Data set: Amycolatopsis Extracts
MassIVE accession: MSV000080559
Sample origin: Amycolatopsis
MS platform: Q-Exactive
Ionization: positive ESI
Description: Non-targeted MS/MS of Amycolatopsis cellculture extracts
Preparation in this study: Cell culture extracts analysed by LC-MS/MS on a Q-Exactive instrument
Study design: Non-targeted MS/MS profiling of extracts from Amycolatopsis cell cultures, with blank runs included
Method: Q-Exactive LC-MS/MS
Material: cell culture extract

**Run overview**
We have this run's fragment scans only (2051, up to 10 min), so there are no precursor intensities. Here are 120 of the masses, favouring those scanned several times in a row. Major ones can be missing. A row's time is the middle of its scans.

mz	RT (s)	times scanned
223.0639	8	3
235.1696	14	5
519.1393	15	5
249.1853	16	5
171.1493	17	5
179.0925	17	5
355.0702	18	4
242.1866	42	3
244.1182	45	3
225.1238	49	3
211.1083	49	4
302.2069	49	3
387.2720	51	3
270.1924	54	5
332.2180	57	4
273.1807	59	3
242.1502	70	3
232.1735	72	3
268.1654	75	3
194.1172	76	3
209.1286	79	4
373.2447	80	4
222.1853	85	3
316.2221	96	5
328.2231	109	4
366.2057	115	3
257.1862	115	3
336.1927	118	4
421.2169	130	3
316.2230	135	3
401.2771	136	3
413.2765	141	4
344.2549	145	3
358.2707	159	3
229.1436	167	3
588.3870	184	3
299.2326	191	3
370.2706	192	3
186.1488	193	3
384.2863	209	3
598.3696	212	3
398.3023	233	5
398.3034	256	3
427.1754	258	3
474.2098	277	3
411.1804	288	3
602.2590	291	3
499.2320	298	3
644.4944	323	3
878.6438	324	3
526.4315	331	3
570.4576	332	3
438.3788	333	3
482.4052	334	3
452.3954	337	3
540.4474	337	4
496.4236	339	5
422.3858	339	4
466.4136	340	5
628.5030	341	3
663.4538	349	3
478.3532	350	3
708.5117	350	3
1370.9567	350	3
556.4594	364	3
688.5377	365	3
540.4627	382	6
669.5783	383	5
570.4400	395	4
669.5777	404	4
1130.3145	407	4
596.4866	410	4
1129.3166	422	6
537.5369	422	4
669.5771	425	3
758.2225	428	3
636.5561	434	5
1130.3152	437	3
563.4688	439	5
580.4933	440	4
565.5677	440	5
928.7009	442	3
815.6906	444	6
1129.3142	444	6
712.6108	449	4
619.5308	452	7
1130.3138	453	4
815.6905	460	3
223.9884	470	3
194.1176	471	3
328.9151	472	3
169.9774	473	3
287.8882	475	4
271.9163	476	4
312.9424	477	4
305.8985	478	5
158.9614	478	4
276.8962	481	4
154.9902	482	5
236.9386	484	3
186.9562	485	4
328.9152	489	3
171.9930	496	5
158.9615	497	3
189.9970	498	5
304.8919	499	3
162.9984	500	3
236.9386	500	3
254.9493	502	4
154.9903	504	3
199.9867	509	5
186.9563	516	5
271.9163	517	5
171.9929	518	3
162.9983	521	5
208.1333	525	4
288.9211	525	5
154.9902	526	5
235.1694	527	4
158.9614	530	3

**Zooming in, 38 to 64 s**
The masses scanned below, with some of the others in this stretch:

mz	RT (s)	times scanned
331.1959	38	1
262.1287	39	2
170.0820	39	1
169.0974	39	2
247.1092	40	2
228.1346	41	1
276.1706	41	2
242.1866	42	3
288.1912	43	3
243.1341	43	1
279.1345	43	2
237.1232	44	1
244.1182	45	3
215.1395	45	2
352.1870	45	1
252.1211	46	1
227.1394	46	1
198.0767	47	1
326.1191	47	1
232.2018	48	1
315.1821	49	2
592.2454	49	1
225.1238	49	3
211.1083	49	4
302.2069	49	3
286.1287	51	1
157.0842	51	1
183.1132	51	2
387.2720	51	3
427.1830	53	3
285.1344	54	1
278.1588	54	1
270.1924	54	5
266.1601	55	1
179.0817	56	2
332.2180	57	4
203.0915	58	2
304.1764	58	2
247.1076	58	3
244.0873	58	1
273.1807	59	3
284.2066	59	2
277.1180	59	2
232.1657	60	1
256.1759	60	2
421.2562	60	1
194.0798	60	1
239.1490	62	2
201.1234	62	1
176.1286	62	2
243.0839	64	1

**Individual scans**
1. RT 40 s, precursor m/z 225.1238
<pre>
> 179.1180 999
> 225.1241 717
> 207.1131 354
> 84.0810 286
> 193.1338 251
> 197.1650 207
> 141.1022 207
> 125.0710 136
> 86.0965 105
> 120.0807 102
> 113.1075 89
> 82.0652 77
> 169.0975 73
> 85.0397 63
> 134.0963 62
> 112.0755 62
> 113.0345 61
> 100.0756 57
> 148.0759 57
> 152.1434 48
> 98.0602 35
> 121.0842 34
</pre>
Composition C11H17N2O3+; not identified further.
Peak assignments: m/z 225.1241 C11H17N2O3+ precursor | m/z 207.1131 C11H15N2O2+ loss of H2O | m/z 179.1180 C10H15N2O+ loss of CH2O2 | m/z 169.0975 C8H13N2O2+ loss of C3H4O | m/z 148.0759 C9H10NO+ loss of C2H7NO2 | m/z 141.1022 C7H13N2O+ loss of C4H4O2 | m/z 134.0963 C9H12N+ loss of C2H5NO3 | m/z 125.0710 C6H9N2O+ loss of C5H8O2 | m/z 120.0807 C8H10N+ loss of C3H7NO3 | m/z 113.1075 C6H13N2+ loss of C5H4O3 | m/z 113.0345 C4H5N2O2+ loss of C7H12O | m/z 112.0755 C6H10NO+ loss of C5H7NO2 | m/z 100.0756 C5H10NO+ loss of C6H7NO2 | m/z 86.0965 C5H12N+ loss of C6H5NO3 | m/z 85.0397 C3H5N2O+ loss of C8H12O2 | m/z 84.0810 C5H10N+ loss of C6H7NO3 | m/z 82.0652 C5H8N+ loss of C6H9NO3

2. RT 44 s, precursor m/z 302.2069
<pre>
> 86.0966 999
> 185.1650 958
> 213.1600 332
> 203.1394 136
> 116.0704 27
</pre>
C14H28N3O4+; most likely C14H27N3O4 as [M+H]+. No structure assigned.
Peak assignments: m/z 213.1600 C11H21N2O2+ loss of C3H7NO2 | m/z 203.1394 C9H19N2O3+ loss of C5H9NO | m/z 185.1650 C10H21N2O+ loss of C4H7NO3 | m/z 86.0966 C5H12N+

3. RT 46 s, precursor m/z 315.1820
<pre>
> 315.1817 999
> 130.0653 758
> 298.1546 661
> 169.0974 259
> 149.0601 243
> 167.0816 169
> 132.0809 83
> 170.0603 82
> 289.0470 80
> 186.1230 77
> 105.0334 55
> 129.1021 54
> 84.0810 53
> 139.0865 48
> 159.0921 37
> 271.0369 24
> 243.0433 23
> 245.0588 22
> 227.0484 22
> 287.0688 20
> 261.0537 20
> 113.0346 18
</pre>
C17H23N4O2+; most likely C17H22N4O2 as [M+H]+. No structure assigned.
Peak assignments: m/z 315.1817 C17H23N4O2+ precursor | m/z 298.1546 C17H20N3O2+ loss of NH3 | m/z 186.1230 C8H16N3O2+ loss of C9H7N | m/z 170.0603 C11H8NO+ loss of C6H15N3O | m/z 169.0974 C8H13N2O2+ loss of C9H10N2 | m/z 167.0816 C8H11N2O2+ loss of C9H12N2 | m/z 159.0921 C10H11N2+ loss of C7H12N2O2 | m/z 149.0601 C9H9O2+ loss of C8H14N4 | m/z 139.0865 C7H11N2O+ loss of C10H12N2O | m/z 132.0809 C9H10N+ loss of C8H13N3O2 | m/z 130.0653 C9H8N+ loss of C8H15N3O2 | m/z 129.1021 C6H13N2O+ loss of C11H10N2O | m/z 105.0334 C7H5O+ | m/z 84.0810 C5H10N+

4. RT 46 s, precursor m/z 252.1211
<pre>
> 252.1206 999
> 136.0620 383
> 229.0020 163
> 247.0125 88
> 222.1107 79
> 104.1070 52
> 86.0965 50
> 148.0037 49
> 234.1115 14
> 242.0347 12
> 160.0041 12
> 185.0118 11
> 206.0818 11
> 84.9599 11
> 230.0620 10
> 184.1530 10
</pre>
Precursor loses CH2O to 222.1107. Small ions: 104.1070 C5H14NO+, 86.0965 C5H12N+.

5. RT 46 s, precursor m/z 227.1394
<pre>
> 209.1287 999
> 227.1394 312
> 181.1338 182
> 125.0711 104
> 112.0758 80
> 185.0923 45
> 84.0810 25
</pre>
C11H19N2O3+; most likely C11H18N2O3 as [M+H]+. No structure assigned.
Peak assignments: m/z 227.1394 C11H19N2O3+ precursor | m/z 209.1287 C11H17N2O2+ loss of H2O | m/z 185.0923 C8H13N2O3+ loss of C3H6 | m/z 181.1338 C10H17N2O+ loss of CH2O2 | m/z 125.0711 C6H9N2O+ loss of C5H10O2 | m/z 112.0758 C6H10NO+ loss of C5H9NO2

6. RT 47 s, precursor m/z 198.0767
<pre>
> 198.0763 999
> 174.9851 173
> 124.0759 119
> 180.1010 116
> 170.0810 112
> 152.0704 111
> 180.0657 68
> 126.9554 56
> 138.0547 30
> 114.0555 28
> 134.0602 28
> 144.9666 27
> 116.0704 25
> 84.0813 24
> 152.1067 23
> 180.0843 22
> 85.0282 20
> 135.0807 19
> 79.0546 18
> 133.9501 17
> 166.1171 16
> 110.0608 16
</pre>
Ion formula probably C9H12NO4+.
Peak assignments: m/z 198.0763 C9H12NO4+ precursor | m/z 180.0657 C9H10NO3+ loss of H2O | m/z 170.0810 C8H12NO3+ loss of CO | m/z 152.0704 C8H10NO2+ loss of CH2O2 | m/z 138.0547 C7H8NO2+ loss of C2H4O2 | m/z 134.0602 C8H8NO+ loss of CH2O2 + H2O | m/z 124.0759 C7H10NO+ loss of C2H2O3 | m/z 116.0704 C5H10NO2+ loss of C4H2O2 | m/z 114.0555 C5H8NO2+ loss of C4H4O2 | m/z 110.0608 C6H8NO+ loss of C3H4O3 | m/z 85.0282 C4H5O2+ loss of C5H7NO2 | m/z 84.0813 C5H10N+ loss of C4H2O4 | m/z 79.0546 C6H7+ loss of C3H5NO4
Ranked candidates for C9H11NO4 [M+H]+: 2-(4-hydroxy-3,5-dimethyl-6-oxo-1H-pyridin-2-yl)acetic acid, Cc1c(O)nc(CC(=O)O)c(C)c1O 14% | not listed 86%

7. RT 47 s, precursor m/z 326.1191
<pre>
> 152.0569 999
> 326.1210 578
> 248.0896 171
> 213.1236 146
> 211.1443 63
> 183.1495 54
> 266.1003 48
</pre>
Formula candidates: C11H24N3O4S2+ 0.09.

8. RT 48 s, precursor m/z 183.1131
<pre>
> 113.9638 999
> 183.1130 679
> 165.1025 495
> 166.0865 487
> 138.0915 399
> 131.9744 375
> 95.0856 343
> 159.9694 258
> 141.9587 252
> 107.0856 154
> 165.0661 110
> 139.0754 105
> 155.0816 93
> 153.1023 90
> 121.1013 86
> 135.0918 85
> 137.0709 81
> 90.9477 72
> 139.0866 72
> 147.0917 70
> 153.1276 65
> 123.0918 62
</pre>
Ion formula probably C9H15N2O2+. This scan alone may not settle the call.

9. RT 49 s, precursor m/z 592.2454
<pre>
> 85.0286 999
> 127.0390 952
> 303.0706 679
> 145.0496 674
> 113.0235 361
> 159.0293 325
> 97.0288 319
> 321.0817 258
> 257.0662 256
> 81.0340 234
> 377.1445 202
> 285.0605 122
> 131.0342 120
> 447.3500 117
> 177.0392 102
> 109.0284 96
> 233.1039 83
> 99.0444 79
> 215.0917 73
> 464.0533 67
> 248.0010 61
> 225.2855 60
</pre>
Ion formula probably C22H42NO17+.
Peak assignments: m/z 321.0817 C12H17O10+ | m/z 303.0706 C12H15O9+ | m/z 285.0605 C12H13O8+ | m/z 257.0662 C11H13O7+ | m/z 215.0917 C10H15O5+ | m/z 177.0392 C6H9O6+ | m/z 159.0293 C6H7O5+ | m/z 145.0496 C6H9O4+ | m/z 131.0342 C5H7O4+ | m/z 127.0390 C6H7O3+ | m/z 113.0235 C5H5O3+ | m/z 109.0284 C6H5O2+ | m/z 99.0444 C5H7O2+ | m/z 97.0288 C5H5O2+ | m/z 85.0286 C4H5O2+ | m/z 81.0340 C5H5O+
Ranked candidates for C22H38O17 [M+NH4]+: CCCC(=O)OCC1OC(CO)(OC2OC(CO)C(O)C(O)C2O)C(OC2OC(CO)C(O)C(O)C2O)C1O 14% | CC(C)C(=O)OC1C(OC2(CO)OC(CO)C(O)C2O)OC(COC2OC(CO)C(O)C(O)C2O)C(O)C1O 8% | CCCC(=O)OCC1(OC2OC(COC3OC(CO)C(O)C(O)C3O)C(O)C(O)C2O)OC(CO)C(O)C1O 6% | not listed 72%

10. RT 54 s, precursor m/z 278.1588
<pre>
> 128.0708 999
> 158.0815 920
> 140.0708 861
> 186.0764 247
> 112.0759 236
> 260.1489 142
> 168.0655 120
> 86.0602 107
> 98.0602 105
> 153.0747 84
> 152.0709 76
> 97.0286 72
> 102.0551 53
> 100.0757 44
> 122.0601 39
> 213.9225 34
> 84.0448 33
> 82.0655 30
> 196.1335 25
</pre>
Formula candidates: C12H24NO6+ 0.72. The first would be C12H23NO6 as [M+H]+. If C12H24NO6+: peaks explained: 260.1489 C12H22NO5+, 158.0815 C7H12NO3+, 152.0709 C8H10NO2+, 140.0708 C7H10NO2+, 128.0708 C6H10NO2+, 112.0759 C6H10NO+, 102.0551 C4H8NO2+, 100.0757 C5H10NO+, 98.0602 C5H8NO+, 97.0286 C5H5O2+, 86.0602 C4H8NO+. Precursor loses H2O to 260.1489.

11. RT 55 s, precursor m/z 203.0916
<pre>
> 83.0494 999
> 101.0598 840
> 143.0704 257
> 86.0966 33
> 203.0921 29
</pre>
Ion formula probably C9H15O5+.
Peak assignments: m/z 203.0921 C9H15O5+ precursor | m/z 143.0704 C7H11O3+ loss of C2H4O2 | m/z 101.0598 C5H9O2+ loss of C4H6O3 | m/z 83.0494 C5H7O+ loss of C4H8O4

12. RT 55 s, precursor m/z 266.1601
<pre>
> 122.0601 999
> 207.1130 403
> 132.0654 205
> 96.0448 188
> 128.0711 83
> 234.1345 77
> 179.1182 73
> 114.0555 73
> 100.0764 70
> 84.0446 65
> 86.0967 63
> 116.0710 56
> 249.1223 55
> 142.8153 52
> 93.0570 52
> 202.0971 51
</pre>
Small ions: 132.0654 C5H10NO3+, 116.0710 C5H10NO2+, 100.0764 C5H10NO+, 86.0967 C5H12N+.

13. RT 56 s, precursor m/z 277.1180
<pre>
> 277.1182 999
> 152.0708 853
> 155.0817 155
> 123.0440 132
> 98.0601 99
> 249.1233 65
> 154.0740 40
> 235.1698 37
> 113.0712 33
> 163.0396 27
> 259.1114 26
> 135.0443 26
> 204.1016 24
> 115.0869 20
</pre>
Likely JS-3, O=C1NC(Cc2ccc(O)c(O)c2)C(=O)N2CCCC12 or a close isomer (C14H16N2O4, [M+H]+). Likely class: Carboxylic acids and derivatives.
Peak assignments: m/z 277.1182 C14H17N2O4+ precursor | m/z 249.1233 C13H17N2O3+ loss of CO | m/z 155.0817 C7H11N2O2+ loss of C7H6O2 | m/z 152.0708 C8H10NO2+ loss of C6H7NO2 | m/z 123.0440 C7H7O2+ loss of C7H10N2O2 | m/z 98.0601 C5H8NO+ loss of C9H9NO3

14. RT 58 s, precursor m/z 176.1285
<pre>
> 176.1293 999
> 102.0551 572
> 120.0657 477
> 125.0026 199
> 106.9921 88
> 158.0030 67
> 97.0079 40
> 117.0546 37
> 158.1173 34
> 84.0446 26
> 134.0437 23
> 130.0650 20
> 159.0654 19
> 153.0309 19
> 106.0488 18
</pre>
C8H18NO3+; most likely C8H17NO3 as [M+H]+. No structure assigned.
Peak assignments: m/z 176.1293 C8H18NO3+ precursor | m/z 158.1173 C8H16NO2+ loss of H2O | m/z 120.0657 C4H10NO3+ loss of C4H8 | m/z 117.0546 C5H9O3+ loss of C3H9N | m/z 102.0551 C4H8NO2+ loss of C4H10O | m/z 84.0446 C4H6NO+
Ranked candidates for C8H17NO3 [M+H]+: 2-(butan-2-ylamino)-3-hydroxybutanoic acid, CCC(C)NC(C(=O)O)C(C)O 15% | butyl 2-amino-3-hydroxybutanoate, CCCCOC(=O)C(N)C(C)O 4% | not listed 81%

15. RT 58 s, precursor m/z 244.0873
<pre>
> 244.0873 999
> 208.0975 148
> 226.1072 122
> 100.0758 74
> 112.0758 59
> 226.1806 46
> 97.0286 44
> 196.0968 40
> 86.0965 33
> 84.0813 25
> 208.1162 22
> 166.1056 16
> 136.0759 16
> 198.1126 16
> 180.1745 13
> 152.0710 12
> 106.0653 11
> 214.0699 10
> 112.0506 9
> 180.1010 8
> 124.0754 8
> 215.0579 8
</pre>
Small ions: 112.0506 C4H6N3O+, 106.0653 C7H8N+.

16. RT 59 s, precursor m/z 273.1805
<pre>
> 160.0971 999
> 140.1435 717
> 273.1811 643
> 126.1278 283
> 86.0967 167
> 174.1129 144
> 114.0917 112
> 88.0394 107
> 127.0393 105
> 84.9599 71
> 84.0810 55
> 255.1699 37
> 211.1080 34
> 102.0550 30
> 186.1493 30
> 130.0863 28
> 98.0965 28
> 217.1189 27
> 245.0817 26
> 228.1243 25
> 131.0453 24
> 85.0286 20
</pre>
Ion formula probably C13H25N2O4+.
Peak assignments: m/z 273.1811 C13H25N2O4+ precursor | m/z 174.1129 C8H16NO3+ loss of C5H9NO | m/z 160.0971 C7H14NO3+ loss of C6H11NO | m/z 140.1435 C9H18N+ loss of C4H7NO4 | m/z 127.0393 C6H7O3+ loss of C7H18N2O | m/z 126.1278 C8H16N+ loss of C5H9NO4 | m/z 114.0917 C6H12NO+ loss of C7H13NO3 | m/z 88.0394 C3H6NO2+ loss of C10H19NO2 | m/z 86.0967 C5H12N+ loss of C8H13NO4 | m/z 84.0810 C5H10N+ loss of C8H15NO4

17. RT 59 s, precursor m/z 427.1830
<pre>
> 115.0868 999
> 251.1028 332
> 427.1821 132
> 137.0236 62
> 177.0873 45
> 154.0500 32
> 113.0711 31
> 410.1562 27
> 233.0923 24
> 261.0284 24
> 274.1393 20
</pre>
C18H27N4O8+; most likely C18H26N4O8 as [M+H]+. No structure assigned.
Peak assignments: m/z 427.1821 C18H27N4O8+ precursor | m/z 251.1028 C12H15N2O4+ loss of C6H12N2O4 | m/z 177.0873 C6H13N2O4+ | m/z 137.0236 C7H5O3+ | m/z 115.0868 C5H11N2O+
Ranked candidates for C18H26N4O8 [M+H]+: NCCCC(NC(=O)c1cccc(O)c1O)C(=O)NC(CCCN(O)C=O)C(=O)O (in silico) 20% | not listed 80%

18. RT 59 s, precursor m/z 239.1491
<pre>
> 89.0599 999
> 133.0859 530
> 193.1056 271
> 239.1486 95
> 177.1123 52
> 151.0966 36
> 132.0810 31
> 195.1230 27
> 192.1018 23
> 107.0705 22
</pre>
Composition C10H23O6+; not identified further. Likely class: Organooxygen compounds. May be an in-source fragment.
Peak assignments: m/z 239.1486 C10H23O6+ precursor | m/z 177.1123 C8H17O4+ loss of C2H6O2 | m/z 133.0859 C6H13O3+ loss of C4H10O3 | m/z 89.0599 C4H9O2+ loss of C6H14O4

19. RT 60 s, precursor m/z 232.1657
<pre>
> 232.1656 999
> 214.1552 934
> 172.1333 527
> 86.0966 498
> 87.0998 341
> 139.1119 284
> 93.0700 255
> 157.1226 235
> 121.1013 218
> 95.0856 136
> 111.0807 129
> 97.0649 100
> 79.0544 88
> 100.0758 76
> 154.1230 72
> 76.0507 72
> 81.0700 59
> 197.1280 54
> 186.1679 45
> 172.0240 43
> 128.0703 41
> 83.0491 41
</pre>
Ion formula probably C10H22N3O3+.
Peak assignments: m/z 232.1656 C10H22N3O3+ precursor | m/z 214.1552 C10H20N3O2+ loss of H2O | m/z 197.1280 C10H17N2O2+ loss of H2O + NH3 | m/z 172.1333 C9H18NO2+ loss of CH4N2O | m/z 157.1226 C9H17O2+ loss of CH5N3O | m/z 154.1230 C9H16NO+ loss of CH6N2O2 | m/z 139.1119 C9H15O+ loss of CH7N3O2 | m/z 128.0703 C6H10NO2+ loss of C4H12N2O | m/z 121.1013 C9H13+ | m/z 111.0807 C7H11O+ loss of C3H11N3O2 | m/z 100.0758 C5H10NO+ loss of C5H12N2O2 | m/z 97.0649 C6H9O+ loss of C4H13N3O2 | m/z 95.0856 C7H11+ loss of C3H11N3O3 | m/z 93.0700 C7H9+ | m/z 86.0966 C5H12N+ loss of C5H10N2O3 | m/z 83.0491 C5H7O+ loss of C5H15N3O2 | m/z 81.0700 C6H9+ loss of C4H13N3O3 | m/z 79.0544 C6H7+

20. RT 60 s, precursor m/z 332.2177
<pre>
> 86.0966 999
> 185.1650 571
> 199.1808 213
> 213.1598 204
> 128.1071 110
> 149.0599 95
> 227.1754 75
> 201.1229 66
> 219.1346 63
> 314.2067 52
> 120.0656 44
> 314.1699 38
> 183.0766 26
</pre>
C15H30N3O5+; most likely C15H29N3O5 as [M+H]+. No structure assigned. Likely class: Polypeptides.
Peak assignments: m/z 314.2067 C15H28N3O4+ loss of H2O | m/z 227.1754 C12H23N2O2+ loss of C3H7NO3 | m/z 219.1346 C9H19N2O4+ loss of C6H11NO | m/z 213.1598 C11H21N2O2+ loss of C4H9NO3 | m/z 201.1229 C9H17N2O3+ loss of C6H13NO2 | m/z 199.1808 C11H23N2O+ loss of C4H7NO4 | m/z 185.1650 C10H21N2O+ loss of C5H9NO4 | m/z 149.0599 C9H9O2+ | m/z 128.1071 C7H14NO+ | m/z 120.0656 C4H10NO3+ | m/z 86.0966 C5H12N+
Ranked candidates for C15H29N3O5 [M+H]+: Ile-Ile-Ser, CCC(C)C(N)C(=O)NC(C(=O)NC(CO)C(=O)O)C(C)CC 9% | Ile-Leu-Ser, CCC(C)C(N)C(=O)NC(CC(C)C)C(=O)NC(CO)C(=O)O 8% | Leu-Ile-Ser, CCC(C)C(NC(=O)C(N)CC(C)C)C(=O)NC(CO)C(=O)O 7% | Leu-Leu-Ser, CC(C)CC(N)C(=O)NC(CC(C)C)C(=O)NC(CO)C(=O)O 5% | not listed 71%

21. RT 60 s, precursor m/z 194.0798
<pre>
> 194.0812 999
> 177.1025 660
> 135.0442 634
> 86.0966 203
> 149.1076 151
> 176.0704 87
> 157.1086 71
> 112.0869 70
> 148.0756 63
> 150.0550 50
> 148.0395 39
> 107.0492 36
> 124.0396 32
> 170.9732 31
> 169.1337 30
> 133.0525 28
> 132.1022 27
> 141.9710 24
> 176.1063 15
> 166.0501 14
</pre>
Precursor loses H2O to 176.0704. Small ions: 112.0869 C5H10N3+, 86.0966 C5H12N+. Possible markers: 86.0966 (leucine or isoleucine immonium).

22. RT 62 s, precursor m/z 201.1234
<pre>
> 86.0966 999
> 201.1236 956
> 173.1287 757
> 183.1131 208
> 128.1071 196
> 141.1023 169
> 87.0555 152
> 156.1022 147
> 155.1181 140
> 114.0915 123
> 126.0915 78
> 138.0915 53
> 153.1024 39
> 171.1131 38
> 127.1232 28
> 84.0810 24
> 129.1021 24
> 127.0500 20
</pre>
C9H17N2O3+; most likely C9H16N2O3 as [M+H]+. No structure assigned.
Peak assignments: m/z 201.1236 C9H17N2O3+ precursor | m/z 183.1131 C9H15N2O2+ loss of H2O | m/z 173.1287 C8H17N2O2+ loss of CO | m/z 156.1022 C8H14NO2+ loss of CH3NO | m/z 155.1181 C8H15N2O+ loss of CH2O2 | m/z 141.1023 C7H13N2O+ loss of C2H4O2 | m/z 138.0915 C8H12NO+ loss of CH5NO2 | m/z 128.1071 C7H14NO+ loss of C2H3NO2 | m/z 126.0915 C7H12NO+ loss of C2H5NO2 | m/z 114.0915 C6H12NO+ loss of C3H5NO2 | m/z 87.0555 C3H7N2O+ loss of C6H10O2 | m/z 86.0966 C5H12N+ loss of C4H5NO3

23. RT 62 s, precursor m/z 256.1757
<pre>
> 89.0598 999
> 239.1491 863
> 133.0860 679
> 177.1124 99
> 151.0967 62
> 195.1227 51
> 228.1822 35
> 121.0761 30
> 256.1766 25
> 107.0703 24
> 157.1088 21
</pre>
[M+NH4]+ of C10H22O6: pentaethylene glycol, OCCOCCOCCOCCOCCO. Likely class: Organooxygen compounds.
Peak assignments: m/z 256.1766 C10H26NO6+ precursor | m/z 239.1491 C10H23O6+ loss of NH3 | m/z 195.1227 C8H19O5+ loss of C2H7NO | m/z 177.1124 C8H17O4+ | m/z 151.0967 C6H15O4+ loss of C4H11NO2 | m/z 133.0860 C6H13O3+ | m/z 89.0598 C4H9O2+
Ranked candidates for C10H22O6 [M+NH4]+: pentaethylene glycol, OCCOCCOCCOCCOCCO 91% | not listed 9%

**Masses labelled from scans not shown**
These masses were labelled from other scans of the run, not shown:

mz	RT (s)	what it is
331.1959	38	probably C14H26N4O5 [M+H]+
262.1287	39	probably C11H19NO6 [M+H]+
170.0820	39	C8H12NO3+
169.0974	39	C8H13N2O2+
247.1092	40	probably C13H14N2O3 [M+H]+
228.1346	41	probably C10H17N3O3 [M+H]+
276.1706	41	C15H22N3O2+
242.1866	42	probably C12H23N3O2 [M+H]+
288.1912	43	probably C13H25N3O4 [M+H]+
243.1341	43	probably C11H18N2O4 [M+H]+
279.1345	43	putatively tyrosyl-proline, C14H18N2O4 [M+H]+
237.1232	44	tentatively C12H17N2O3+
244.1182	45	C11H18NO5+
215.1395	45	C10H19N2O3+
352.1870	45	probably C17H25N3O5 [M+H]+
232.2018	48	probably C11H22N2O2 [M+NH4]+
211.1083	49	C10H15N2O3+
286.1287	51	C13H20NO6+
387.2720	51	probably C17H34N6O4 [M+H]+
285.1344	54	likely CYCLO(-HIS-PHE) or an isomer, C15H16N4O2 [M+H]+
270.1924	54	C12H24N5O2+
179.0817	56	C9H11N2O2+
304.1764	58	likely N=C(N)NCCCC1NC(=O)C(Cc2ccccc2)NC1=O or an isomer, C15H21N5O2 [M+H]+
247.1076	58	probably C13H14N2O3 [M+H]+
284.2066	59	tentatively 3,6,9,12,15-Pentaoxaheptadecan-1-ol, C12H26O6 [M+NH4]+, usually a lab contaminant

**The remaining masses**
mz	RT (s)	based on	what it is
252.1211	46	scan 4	no label
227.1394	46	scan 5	probably C11H18N2O3 [M+H]+
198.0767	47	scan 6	tentatively C9H12NO4+
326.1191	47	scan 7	no label
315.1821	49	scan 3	probably C17H22N4O2 [M+H]+
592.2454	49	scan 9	tentatively C22H42NO17+
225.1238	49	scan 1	C11H17N2O3+
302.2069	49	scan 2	probably C14H27N3O4 [M+H]+
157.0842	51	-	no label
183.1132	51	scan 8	tentatively C9H15N2O2+
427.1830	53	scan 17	probably C18H26N4O8 [M+H]+
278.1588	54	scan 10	no label
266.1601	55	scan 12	no label
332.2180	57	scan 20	probably C15H29N3O5 [M+H]+
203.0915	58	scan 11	tentatively C9H15O5+
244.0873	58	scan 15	no label
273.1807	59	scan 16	tentatively C13H25N2O4+
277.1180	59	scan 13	likely JS-3 or an isomer, C14H16N2O4 [M+H]+
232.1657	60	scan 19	tentatively C10H22N3O3+
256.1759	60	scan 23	pentaethylene glycol, C10H22O6 [M+NH4]+, usually a lab contaminant
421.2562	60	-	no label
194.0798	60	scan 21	no label
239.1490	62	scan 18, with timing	probably [M+H]+ of the molecule that gives 256.1759 (pentaethylene glycol), usually a lab contaminant
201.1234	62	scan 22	probably C9H16N2O3 [M+H]+
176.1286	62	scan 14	probably C8H17NO3 [M+H]+
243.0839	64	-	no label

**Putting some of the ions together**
- At 60 s, 2 masses probably come from one molecule, pentaethylene glycol (C10H22O6), usually a lab contaminant: 256.1759 [M+NH4]+ and 239.1490 [M+H]+.